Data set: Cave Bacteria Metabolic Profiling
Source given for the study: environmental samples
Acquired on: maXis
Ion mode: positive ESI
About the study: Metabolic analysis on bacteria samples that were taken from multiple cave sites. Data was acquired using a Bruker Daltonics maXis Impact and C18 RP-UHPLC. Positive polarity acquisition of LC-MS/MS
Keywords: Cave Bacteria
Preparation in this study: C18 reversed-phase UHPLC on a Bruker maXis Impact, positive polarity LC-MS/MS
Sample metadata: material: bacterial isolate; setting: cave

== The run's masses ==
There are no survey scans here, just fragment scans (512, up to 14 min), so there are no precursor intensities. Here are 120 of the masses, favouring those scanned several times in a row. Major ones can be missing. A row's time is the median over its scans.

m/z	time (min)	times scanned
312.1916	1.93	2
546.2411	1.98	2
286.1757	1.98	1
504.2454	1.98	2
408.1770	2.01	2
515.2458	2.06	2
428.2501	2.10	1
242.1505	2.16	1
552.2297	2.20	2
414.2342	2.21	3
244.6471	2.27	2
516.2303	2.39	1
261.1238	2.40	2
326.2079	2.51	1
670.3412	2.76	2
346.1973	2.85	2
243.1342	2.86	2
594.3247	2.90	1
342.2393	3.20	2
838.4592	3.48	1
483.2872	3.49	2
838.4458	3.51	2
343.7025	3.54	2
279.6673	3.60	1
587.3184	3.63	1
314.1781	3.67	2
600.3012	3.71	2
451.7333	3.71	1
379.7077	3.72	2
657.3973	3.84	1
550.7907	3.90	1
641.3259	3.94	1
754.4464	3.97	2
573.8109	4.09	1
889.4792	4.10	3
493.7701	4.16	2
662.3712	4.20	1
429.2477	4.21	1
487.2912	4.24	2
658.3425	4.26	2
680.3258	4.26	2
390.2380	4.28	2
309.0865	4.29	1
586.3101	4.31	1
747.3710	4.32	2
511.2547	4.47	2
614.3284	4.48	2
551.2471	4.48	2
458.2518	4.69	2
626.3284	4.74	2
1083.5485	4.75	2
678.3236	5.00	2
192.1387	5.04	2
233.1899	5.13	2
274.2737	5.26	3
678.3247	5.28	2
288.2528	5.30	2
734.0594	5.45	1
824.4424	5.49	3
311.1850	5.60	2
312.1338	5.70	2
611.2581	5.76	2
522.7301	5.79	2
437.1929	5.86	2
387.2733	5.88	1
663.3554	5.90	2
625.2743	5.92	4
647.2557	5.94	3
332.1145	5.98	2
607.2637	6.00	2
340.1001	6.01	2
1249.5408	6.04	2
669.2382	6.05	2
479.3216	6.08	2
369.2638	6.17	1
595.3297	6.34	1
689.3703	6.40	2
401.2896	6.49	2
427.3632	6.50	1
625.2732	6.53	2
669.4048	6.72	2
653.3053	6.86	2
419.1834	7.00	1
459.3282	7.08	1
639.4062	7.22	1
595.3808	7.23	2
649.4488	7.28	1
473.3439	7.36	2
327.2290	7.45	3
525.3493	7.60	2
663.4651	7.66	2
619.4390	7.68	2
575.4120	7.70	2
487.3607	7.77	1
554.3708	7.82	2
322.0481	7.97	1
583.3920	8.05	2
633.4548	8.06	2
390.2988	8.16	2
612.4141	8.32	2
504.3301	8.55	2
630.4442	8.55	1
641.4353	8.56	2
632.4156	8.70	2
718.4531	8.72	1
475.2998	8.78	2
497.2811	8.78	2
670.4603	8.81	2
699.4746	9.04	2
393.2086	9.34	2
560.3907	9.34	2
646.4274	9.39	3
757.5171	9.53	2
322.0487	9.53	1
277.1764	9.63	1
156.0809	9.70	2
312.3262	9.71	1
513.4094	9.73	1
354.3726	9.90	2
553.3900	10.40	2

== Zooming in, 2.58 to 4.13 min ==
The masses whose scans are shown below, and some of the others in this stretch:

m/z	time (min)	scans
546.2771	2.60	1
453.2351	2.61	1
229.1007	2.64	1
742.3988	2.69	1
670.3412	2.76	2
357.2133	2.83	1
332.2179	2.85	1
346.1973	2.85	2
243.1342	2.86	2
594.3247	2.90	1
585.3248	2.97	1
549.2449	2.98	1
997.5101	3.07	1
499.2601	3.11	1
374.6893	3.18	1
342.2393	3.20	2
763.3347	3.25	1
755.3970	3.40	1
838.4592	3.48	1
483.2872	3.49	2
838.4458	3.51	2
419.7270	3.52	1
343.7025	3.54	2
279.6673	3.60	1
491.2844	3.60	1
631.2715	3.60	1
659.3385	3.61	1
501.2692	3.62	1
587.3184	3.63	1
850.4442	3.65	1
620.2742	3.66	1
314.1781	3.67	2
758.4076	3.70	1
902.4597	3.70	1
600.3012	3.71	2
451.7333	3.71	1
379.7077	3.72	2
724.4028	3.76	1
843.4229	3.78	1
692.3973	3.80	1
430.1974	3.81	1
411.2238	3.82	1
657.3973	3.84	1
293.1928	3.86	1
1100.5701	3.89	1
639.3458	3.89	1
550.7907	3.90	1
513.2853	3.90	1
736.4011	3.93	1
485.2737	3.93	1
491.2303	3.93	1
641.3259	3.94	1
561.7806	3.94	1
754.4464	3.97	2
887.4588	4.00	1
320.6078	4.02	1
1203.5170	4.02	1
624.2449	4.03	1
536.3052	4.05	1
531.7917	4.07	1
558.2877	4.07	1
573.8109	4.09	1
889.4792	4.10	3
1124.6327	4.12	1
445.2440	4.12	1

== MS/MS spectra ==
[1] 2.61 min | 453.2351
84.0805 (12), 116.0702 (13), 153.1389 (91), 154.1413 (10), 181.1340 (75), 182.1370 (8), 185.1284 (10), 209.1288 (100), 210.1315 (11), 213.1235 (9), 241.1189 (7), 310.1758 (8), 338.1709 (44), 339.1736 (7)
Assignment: Ion C21H33N4O7+, likely [M+H]+ of C21H32N4O7; structure open. Class: Polypeptides.
Annotated peaks:
  m/z 84.0805 C5H10N+
  m/z 116.0702 C5H10NO2+
  m/z 153.1389 C9H17N2+
  m/z 181.1340 C10H17N2O+
  m/z 185.1284 C9H17N2O2+
  m/z 209.1288 C11H17N2O2+
  m/z 213.1235 C10H17N2O3+
  m/z 241.1189 C11H17N2O4+
  m/z 310.1758 C15H24N3O4+ (loss of C6H9NO3)
  m/z 338.1709 C16H24N3O5+ (loss of C5H9NO2)

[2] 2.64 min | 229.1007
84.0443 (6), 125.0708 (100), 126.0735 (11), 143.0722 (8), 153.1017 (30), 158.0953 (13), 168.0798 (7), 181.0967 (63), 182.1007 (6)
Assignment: Tentatively cyclo(methionylpropyl), CSCCC1NC(=O)C2CCCN2C1=O or a related isomer (C10H16N2O2S, [M+H]+).
Annotated peaks:
  m/z 84.0443 C4H6NO+ (loss of C6H11NOS)
  m/z 125.0708 C6H9N2O+ (loss of C4H8OS)
  m/z 153.1017 C8H13N2O+ (loss of C2H4OS)
  m/z 181.0967 C9H13N2O2+ (loss of CH4S)

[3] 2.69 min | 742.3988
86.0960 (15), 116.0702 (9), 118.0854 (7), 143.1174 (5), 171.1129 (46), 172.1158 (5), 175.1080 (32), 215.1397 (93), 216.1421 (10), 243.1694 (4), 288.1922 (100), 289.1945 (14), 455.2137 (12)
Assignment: By mass alone: 118.0854 C5H12NO2+, 116.0702 C5H10NO2+, 86.0960 C5H12N+. No confident formula. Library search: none.

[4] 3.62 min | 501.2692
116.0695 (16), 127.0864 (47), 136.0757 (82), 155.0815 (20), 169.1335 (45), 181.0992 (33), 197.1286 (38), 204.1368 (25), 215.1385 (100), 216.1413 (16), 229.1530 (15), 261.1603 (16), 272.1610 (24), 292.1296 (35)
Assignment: Tentative composition C21H37N6O8+. The call may need more than this one scan.
Annotated peaks:
  m/z 127.0864 C6H11N2O+
  m/z 136.0757 C8H10NO+
  m/z 155.0815 C7H11N2O2+
  m/z 169.1335 C9H17N2O+
  m/z 197.1286 C10H17N2O2+
  m/z 215.1385 C10H19N2O3+
  m/z 229.1530 C11H21N2O3+
  m/z 261.1603 C15H21N2O2+
  m/z 272.1610 C12H22N3O4+
  m/z 292.1296 C14H18N3O4+

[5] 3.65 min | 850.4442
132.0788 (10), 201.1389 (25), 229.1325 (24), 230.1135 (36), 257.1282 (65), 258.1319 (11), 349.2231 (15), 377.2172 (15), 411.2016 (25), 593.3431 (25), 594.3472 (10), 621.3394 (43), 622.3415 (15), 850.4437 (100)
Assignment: Tentative composition C42H60N9O10+.
Annotated peaks:
  m/z 201.1389 C13H17N2+
  m/z 229.1325 C14H17N2O+
  m/z 850.4437 C42H60N9O10+ precursor

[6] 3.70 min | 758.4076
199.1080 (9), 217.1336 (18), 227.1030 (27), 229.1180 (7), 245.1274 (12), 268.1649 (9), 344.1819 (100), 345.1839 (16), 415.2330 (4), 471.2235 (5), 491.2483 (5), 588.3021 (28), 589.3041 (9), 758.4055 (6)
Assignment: Ion C37H56N7O10+, likely [M+H]+ of C37H55N7O10; structure open. Class: Carboxylic acids and derivatives.
Annotated peaks:
  m/z 199.1080 C9H15N2O3+
  m/z 217.1336 C13H17N2O+
  m/z 758.4055 C37H56N7O10+ precursor
Ranked candidates for C37H55N7O10 [M+H]+:
  0.22 CC(NC(=O)C(N)C(C)C)C(=O)N1CCCC1C(=O)NC(Cc1ccccc1)C(=O)N1CCCC1C(=O)NC(CCC(=O)O)C(=O)NC(C(=O)O)C(C)C (in silico)
  0.78 other

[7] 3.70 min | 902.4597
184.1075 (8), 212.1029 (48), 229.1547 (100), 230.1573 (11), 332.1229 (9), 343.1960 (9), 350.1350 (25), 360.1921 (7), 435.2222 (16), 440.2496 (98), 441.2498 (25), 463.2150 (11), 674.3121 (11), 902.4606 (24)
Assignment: Ion C42H64N9O13+, likely [M+H]+ of C42H63N9O13; structure open. Class: Peptidomimetics.
Ranked candidates for C42H63N9O13 [M+H]+:
  0.14 CCC(C)C(NC(=O)C1CCCN1C(=O)C(CC(N)=O)NC(=O)C1CCCN1C(=O)C(NC(=O)C(CC(=O)O)NC(=O)C(CO)NC(=O)C(N)Cc1ccccc1)C(C)CC)C(=O)O
  0.86 other

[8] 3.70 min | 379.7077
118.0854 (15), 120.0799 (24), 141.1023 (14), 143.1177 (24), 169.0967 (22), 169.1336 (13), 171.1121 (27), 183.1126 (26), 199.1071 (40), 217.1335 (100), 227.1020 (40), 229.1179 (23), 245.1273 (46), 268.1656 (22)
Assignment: By mass alone: 118.0854 C5H12NO2+. No confident formula. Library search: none.

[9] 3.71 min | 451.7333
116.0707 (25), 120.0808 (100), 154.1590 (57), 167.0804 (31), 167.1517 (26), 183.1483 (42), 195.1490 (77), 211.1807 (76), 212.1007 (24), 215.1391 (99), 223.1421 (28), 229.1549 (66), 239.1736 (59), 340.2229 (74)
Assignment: By mass alone: 154.1590 C10H20N+, 116.0707 C5H10NO2+. No confident formula. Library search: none.

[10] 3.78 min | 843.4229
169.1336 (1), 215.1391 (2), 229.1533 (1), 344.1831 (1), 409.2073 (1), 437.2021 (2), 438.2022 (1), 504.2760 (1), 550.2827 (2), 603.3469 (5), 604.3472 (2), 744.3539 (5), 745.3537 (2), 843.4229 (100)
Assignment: Ion C38H60N8NaO12+, likely [M+Na]+ of C38H60N8O12; structure open. Another ion of the same compound would help confirm this.
Annotated peaks:
  m/z 169.1336 C9H17N2O+
  m/z 843.4229 C38H60N8NaO12+ precursor

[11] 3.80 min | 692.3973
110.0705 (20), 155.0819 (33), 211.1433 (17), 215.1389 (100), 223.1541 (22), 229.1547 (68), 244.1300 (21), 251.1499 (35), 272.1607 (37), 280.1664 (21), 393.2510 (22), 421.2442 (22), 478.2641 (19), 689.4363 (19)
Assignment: Ion C33H54N7O9+, likely [M+H]+ of C33H53N7O9; structure open. This scan alone may not settle the call.
Annotated peaks:
  m/z 110.0705 C5H8N3+
  m/z 155.0819 C7H11N2O2+
  m/z 211.1433 C11H19N2O2+
  m/z 215.1389 C10H19N2O3+
  m/z 229.1547 C11H21N2O3+
  m/z 280.1664 C14H22N3O3+

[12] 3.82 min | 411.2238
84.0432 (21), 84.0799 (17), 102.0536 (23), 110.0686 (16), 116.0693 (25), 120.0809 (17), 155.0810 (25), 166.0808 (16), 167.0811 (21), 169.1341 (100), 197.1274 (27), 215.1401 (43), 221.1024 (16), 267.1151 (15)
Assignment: By mass alone: 116.0693 C5H10NO2+, 102.0536 C4H8NO2+, 84.0799 C5H10N+. No confident formula. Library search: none.

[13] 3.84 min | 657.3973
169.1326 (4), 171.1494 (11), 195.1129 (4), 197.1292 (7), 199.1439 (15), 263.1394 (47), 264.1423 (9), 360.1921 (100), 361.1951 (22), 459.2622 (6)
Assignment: Likely CC(C)C(N)C(=O)NC(C(=O)NC(C(=O)N1CCCC1C(=O)N1CCCC1C(=O)NC(Cc1ccccc1)C(=O)O)C(C)C)C(C)C or a close isomer (C34H52N6O7, [M+H]+). Class: Polypeptides.
Annotated peaks:
  m/z 169.1326 C9H17N2O+
  m/z 171.1494 C9H19N2O+
  m/z 195.1129 C10H15N2O2+
  m/z 197.1292 C10H17N2O2+
  m/z 199.1439 C10H19N2O2+
  m/z 263.1394 C14H19N2O3+
  m/z 459.2622 C24H35N4O5+ (loss of C10H18N2O2)

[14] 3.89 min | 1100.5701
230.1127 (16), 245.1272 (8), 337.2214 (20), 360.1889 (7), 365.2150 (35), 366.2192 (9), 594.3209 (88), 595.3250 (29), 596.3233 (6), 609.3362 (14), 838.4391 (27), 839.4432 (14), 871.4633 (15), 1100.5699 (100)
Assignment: Composition C55H78N11O13+; not identified further. Class: Carboxylic acids and derivatives.

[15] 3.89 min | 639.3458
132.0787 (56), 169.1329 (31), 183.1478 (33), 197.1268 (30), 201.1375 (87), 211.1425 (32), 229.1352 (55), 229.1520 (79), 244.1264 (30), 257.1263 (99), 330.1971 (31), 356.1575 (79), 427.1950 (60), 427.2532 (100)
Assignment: Ion C33H47N6O7+, likely [M+H]+ of C33H46N6O7; structure open. This scan alone may not settle the call.
Annotated peaks:
  m/z 169.1329 C9H17N2O+
  m/z 201.1375 C13H17N2+
  m/z 229.1352 C14H17N2O+

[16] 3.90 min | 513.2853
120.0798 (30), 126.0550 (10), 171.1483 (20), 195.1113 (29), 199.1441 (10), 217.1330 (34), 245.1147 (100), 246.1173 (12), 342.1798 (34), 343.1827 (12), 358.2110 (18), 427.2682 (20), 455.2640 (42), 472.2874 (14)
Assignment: No confident formula. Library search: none.

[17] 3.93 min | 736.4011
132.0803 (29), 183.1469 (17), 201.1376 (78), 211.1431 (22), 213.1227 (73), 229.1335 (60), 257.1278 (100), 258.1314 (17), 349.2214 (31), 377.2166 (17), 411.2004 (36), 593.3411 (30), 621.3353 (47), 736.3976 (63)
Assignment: Ion C38H54N7O8+, likely [M+H]+ of C38H53N7O8; structure open.
Annotated peaks:
  m/z 132.0803 C9H10N+
  m/z 201.1376 C13H17N2+
  m/z 211.1431 C11H19N2O2+
  m/z 213.1227 C10H17N2O3+
  m/z 229.1335 C14H17N2O+
  m/z 257.1278 C15H17N2O2+
  m/z 736.3976 C38H54N7O8+ precursor

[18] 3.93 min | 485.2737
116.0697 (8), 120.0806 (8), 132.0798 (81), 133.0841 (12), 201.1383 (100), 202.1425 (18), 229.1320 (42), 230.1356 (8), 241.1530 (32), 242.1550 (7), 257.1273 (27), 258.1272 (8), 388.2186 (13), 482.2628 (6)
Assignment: Tentative composition C26H37N4O5+.
Annotated peaks:
  m/z 116.0697 C5H10NO2+
  m/z 120.0806 C8H10N+
  m/z 132.0798 C9H10N+
  m/z 201.1383 C13H17N2+
  m/z 258.1272 C19H16N+

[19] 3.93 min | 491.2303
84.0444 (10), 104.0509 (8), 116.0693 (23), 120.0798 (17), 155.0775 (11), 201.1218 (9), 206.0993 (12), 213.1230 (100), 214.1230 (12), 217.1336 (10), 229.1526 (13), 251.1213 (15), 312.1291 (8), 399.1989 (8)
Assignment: By mass alone: 116.0693 C5H10NO2+. No confident formula. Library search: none.

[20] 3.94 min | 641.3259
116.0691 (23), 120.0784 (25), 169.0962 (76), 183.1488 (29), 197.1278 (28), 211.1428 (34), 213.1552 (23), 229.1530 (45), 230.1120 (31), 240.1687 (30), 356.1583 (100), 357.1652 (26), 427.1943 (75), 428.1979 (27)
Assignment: Ion C32H45N6O8+, likely [M+H]+ of C32H44N6O8; structure open.
Annotated peaks:
  m/z 169.0962 C8H13N2O2+
  m/z 183.1488 C10H19N2O+
  m/z 197.1278 C10H17N2O2+
  m/z 229.1530 C11H21N2O3+
Ranked candidates for C32H44N6O8 [M+H]+:
  0.10 CC(NC(=O)C1CCCN1C(=O)C(Cc1ccccc1)NC(=O)C1CCC(=O)N1)C(=O)NC(C(=O)N1CCCC1C(=O)O)C(C)C (in silico)
  0.90 other

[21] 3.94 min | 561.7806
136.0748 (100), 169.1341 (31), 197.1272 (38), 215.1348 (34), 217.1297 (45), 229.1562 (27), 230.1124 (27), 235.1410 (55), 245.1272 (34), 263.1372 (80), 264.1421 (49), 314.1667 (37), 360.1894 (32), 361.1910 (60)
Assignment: No confident formula. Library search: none.

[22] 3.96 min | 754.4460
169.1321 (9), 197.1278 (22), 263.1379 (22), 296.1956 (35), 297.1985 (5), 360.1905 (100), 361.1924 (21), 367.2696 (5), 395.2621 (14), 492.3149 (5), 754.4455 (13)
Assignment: Ion C39H60N7O8+, likely [M+H]+ of C39H59N7O8; structure open. Class: Polypeptides.
Annotated peaks:
  m/z 197.1278 C10H17N2O2+
  m/z 754.4455 C39H60N7O8+ precursor
Ranked candidates for C39H59N7O8 [M+H]+:
  0.12 CC(C)C(N)C(=O)N1CCCC1C(=O)NC(C(=O)NC(C(=O)N1CCCC1C(=O)N1CCCC1C(=O)NC(Cc1ccccc1)C(=O)O)C(C)C)C(C)C (in silico)
  0.88 other

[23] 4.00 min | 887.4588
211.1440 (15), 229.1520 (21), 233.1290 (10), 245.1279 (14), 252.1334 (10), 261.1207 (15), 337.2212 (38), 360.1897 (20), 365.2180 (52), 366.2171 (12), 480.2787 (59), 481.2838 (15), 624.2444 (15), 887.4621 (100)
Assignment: Tentative composition C46H63N8O10+. This scan alone may not settle the call.
Annotated peaks:
  m/z 233.1290 C13H17N2O2+
  m/z 887.4621 C46H63N8O10+ precursor
Ranked candidates for C46H62N8O10 [M+H]+:
  0.26 CCC(C)C(NC(=O)C1CCCN1C(=O)CNC(=O)C1CCCN1C(=O)C(Cc1ccccc1)NC(=O)C1CCCN1C(=O)C(N)Cc1ccc(O)cc1)C(=O)N1CCCC1C(=O)O
  0.74 other

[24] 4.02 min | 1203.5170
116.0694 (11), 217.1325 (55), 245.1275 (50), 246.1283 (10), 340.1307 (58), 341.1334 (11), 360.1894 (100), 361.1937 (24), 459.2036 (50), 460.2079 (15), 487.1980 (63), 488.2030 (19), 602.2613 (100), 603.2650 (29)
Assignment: Composition C58H79N10O14S2+; not identified further. Class: Polypeptides.
Annotated peaks:
  m/z 217.1325 C13H17N2O+

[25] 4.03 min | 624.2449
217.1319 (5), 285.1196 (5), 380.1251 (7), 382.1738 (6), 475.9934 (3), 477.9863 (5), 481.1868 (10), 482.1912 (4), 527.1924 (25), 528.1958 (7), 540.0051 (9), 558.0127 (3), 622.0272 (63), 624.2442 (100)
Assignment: Ion C29H39N5NaO7S+, likely [M+Na]+ of C29H39N5O7S; structure open.

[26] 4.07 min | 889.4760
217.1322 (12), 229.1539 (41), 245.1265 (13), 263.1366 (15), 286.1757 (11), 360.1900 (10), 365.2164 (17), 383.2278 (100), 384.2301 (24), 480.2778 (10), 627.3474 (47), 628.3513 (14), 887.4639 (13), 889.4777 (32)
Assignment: Tentatively CCC(C)C(NC(=O)C1CCCN1C(=O)CNC(=O)C1CCCN1C(=O)C(Cc1ccccc1)NC(=O)C1CCCN1C(=O)C(Cc1ccc(O)cc1)NC(=O)C(N)C(C)C)C(=O)O or a related isomer (C46H64N8O10, [M+H]+). Class: Carboxylic acids and derivatives.
Ranked candidates for C46H64N8O10 [M+H]+:
  0.38 CCC(C)C(NC(=O)C1CCCN1C(=O)CNC(=O)C1CCCN1C(=O)C(Cc1ccccc1)NC(=O)C1CCCN1C(=O)C(Cc1ccc(O)cc1)NC(=O)C(N)C(C)C)C(=O)O
  0.62 other

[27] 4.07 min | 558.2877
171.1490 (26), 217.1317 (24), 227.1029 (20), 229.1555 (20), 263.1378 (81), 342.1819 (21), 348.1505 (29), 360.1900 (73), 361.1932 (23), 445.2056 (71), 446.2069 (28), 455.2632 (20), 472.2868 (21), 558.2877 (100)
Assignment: Ion C26H41N5NaO7+, likely [M+Na]+ of C26H41N5O7; structure open. This scan alone may not settle the call.
Annotated peaks:
  m/z 171.1490 C9H19N2O+
  m/z 472.2868 C23H39N5NaO4+ (loss of C3H2O3)
  m/z 558.2877 C26H41N5NaO7+ precursor

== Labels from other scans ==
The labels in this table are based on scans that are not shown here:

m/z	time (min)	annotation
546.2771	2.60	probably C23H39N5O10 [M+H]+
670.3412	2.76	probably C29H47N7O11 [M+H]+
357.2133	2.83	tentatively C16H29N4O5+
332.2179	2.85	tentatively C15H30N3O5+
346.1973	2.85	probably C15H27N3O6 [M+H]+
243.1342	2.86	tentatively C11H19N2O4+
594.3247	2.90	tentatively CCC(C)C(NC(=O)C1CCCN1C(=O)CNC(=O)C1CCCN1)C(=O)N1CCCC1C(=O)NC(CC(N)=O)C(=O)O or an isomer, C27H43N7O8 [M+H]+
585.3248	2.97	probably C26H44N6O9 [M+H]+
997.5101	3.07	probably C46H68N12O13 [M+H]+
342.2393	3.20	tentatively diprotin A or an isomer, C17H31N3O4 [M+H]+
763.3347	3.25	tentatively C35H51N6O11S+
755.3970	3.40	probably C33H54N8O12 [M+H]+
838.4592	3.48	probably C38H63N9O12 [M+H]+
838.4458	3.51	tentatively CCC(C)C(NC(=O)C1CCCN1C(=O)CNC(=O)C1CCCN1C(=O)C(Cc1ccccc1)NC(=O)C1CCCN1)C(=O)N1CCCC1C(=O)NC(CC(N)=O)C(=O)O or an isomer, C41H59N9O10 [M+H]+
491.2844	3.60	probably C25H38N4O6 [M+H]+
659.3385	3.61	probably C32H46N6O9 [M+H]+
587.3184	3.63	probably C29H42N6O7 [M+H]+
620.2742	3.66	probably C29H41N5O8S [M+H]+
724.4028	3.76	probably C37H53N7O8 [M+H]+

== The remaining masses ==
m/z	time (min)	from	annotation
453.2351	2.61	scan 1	probably C21H32N4O7 [M+H]+
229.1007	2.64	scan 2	tentatively cyclo(methionylpropyl) or an isomer, C10H16N2O2S [M+H]+
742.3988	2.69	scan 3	not assigned
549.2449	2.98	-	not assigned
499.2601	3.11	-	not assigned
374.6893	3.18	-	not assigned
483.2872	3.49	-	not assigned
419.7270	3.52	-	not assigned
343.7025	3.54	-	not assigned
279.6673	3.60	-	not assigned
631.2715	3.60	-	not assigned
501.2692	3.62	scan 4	tentatively C21H37N6O8+
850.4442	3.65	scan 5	tentatively C42H60N9O10+
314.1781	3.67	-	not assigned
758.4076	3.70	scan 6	probably C37H55N7O10 [M+H]+
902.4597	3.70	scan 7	probably C42H63N9O13 [M+H]+
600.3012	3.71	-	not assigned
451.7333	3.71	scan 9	not assigned
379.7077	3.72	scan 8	not assigned
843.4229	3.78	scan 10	probably C38H60N8O12 [M+Na]+
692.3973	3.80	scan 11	probably C33H53N7O9 [M+H]+
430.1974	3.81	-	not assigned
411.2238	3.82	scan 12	not assigned
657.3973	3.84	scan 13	likely CC(C)C(N)C(=O)NC(C(=O)NC(C(=O)N1CCCC1C(=O)N1CCCC1C(=O)NC(Cc1ccccc1)C(=O)O)C(C)C)C(C)C or an isomer, C34H52N6O7 [M+H]+
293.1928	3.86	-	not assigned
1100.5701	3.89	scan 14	C55H78N11O13+
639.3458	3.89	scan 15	probably C33H46N6O7 [M+H]+
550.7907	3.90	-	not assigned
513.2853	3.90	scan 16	not assigned
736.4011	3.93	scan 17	probably C38H53N7O8 [M+H]+
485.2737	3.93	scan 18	tentatively C26H37N4O5+
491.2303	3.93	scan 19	not assigned
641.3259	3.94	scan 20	probably C32H44N6O8 [M+H]+
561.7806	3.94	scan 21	not assigned
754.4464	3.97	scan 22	probably C39H59N7O8 [M+H]+
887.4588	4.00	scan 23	tentatively C46H63N8O10+
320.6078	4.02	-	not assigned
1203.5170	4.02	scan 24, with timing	probably [2M+H]+ of the molecule that gives 624.2449 (C29H39N5O7S)
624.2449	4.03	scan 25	probably C29H39N5O7S [M+Na]+
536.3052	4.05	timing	probably [M+H]+ of the molecule that gives 558.2877 (C26H41N5O7)
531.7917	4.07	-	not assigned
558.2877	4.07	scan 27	probably C26H41N5O7 [M+Na]+
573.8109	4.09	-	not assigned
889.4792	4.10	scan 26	tentatively CCC(C)C(NC(=O)C1CCCN1C(=O)CNC(=O)C1CCCN1C(=O)C(Cc1ccccc1)NC(=O)C1CCCN1C(=O)C(Cc1ccc(O)cc1)NC(=O)C(N)C(C)C)C(=O)O or an isomer, C46H64N8O10 [M+H]+
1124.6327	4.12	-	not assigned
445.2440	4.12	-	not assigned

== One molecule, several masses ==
- At 4.03 min, 2 masses probably come from one molecule, C29H39N5O7S: 624.2449 [M+Na]+ and 1203.5170 [2M+H]+.
- At 4.07 min, 2 masses probably come from one molecule, C26H41N5O7: 558.2877 [M+Na]+ and 536.3052 [M+H]+.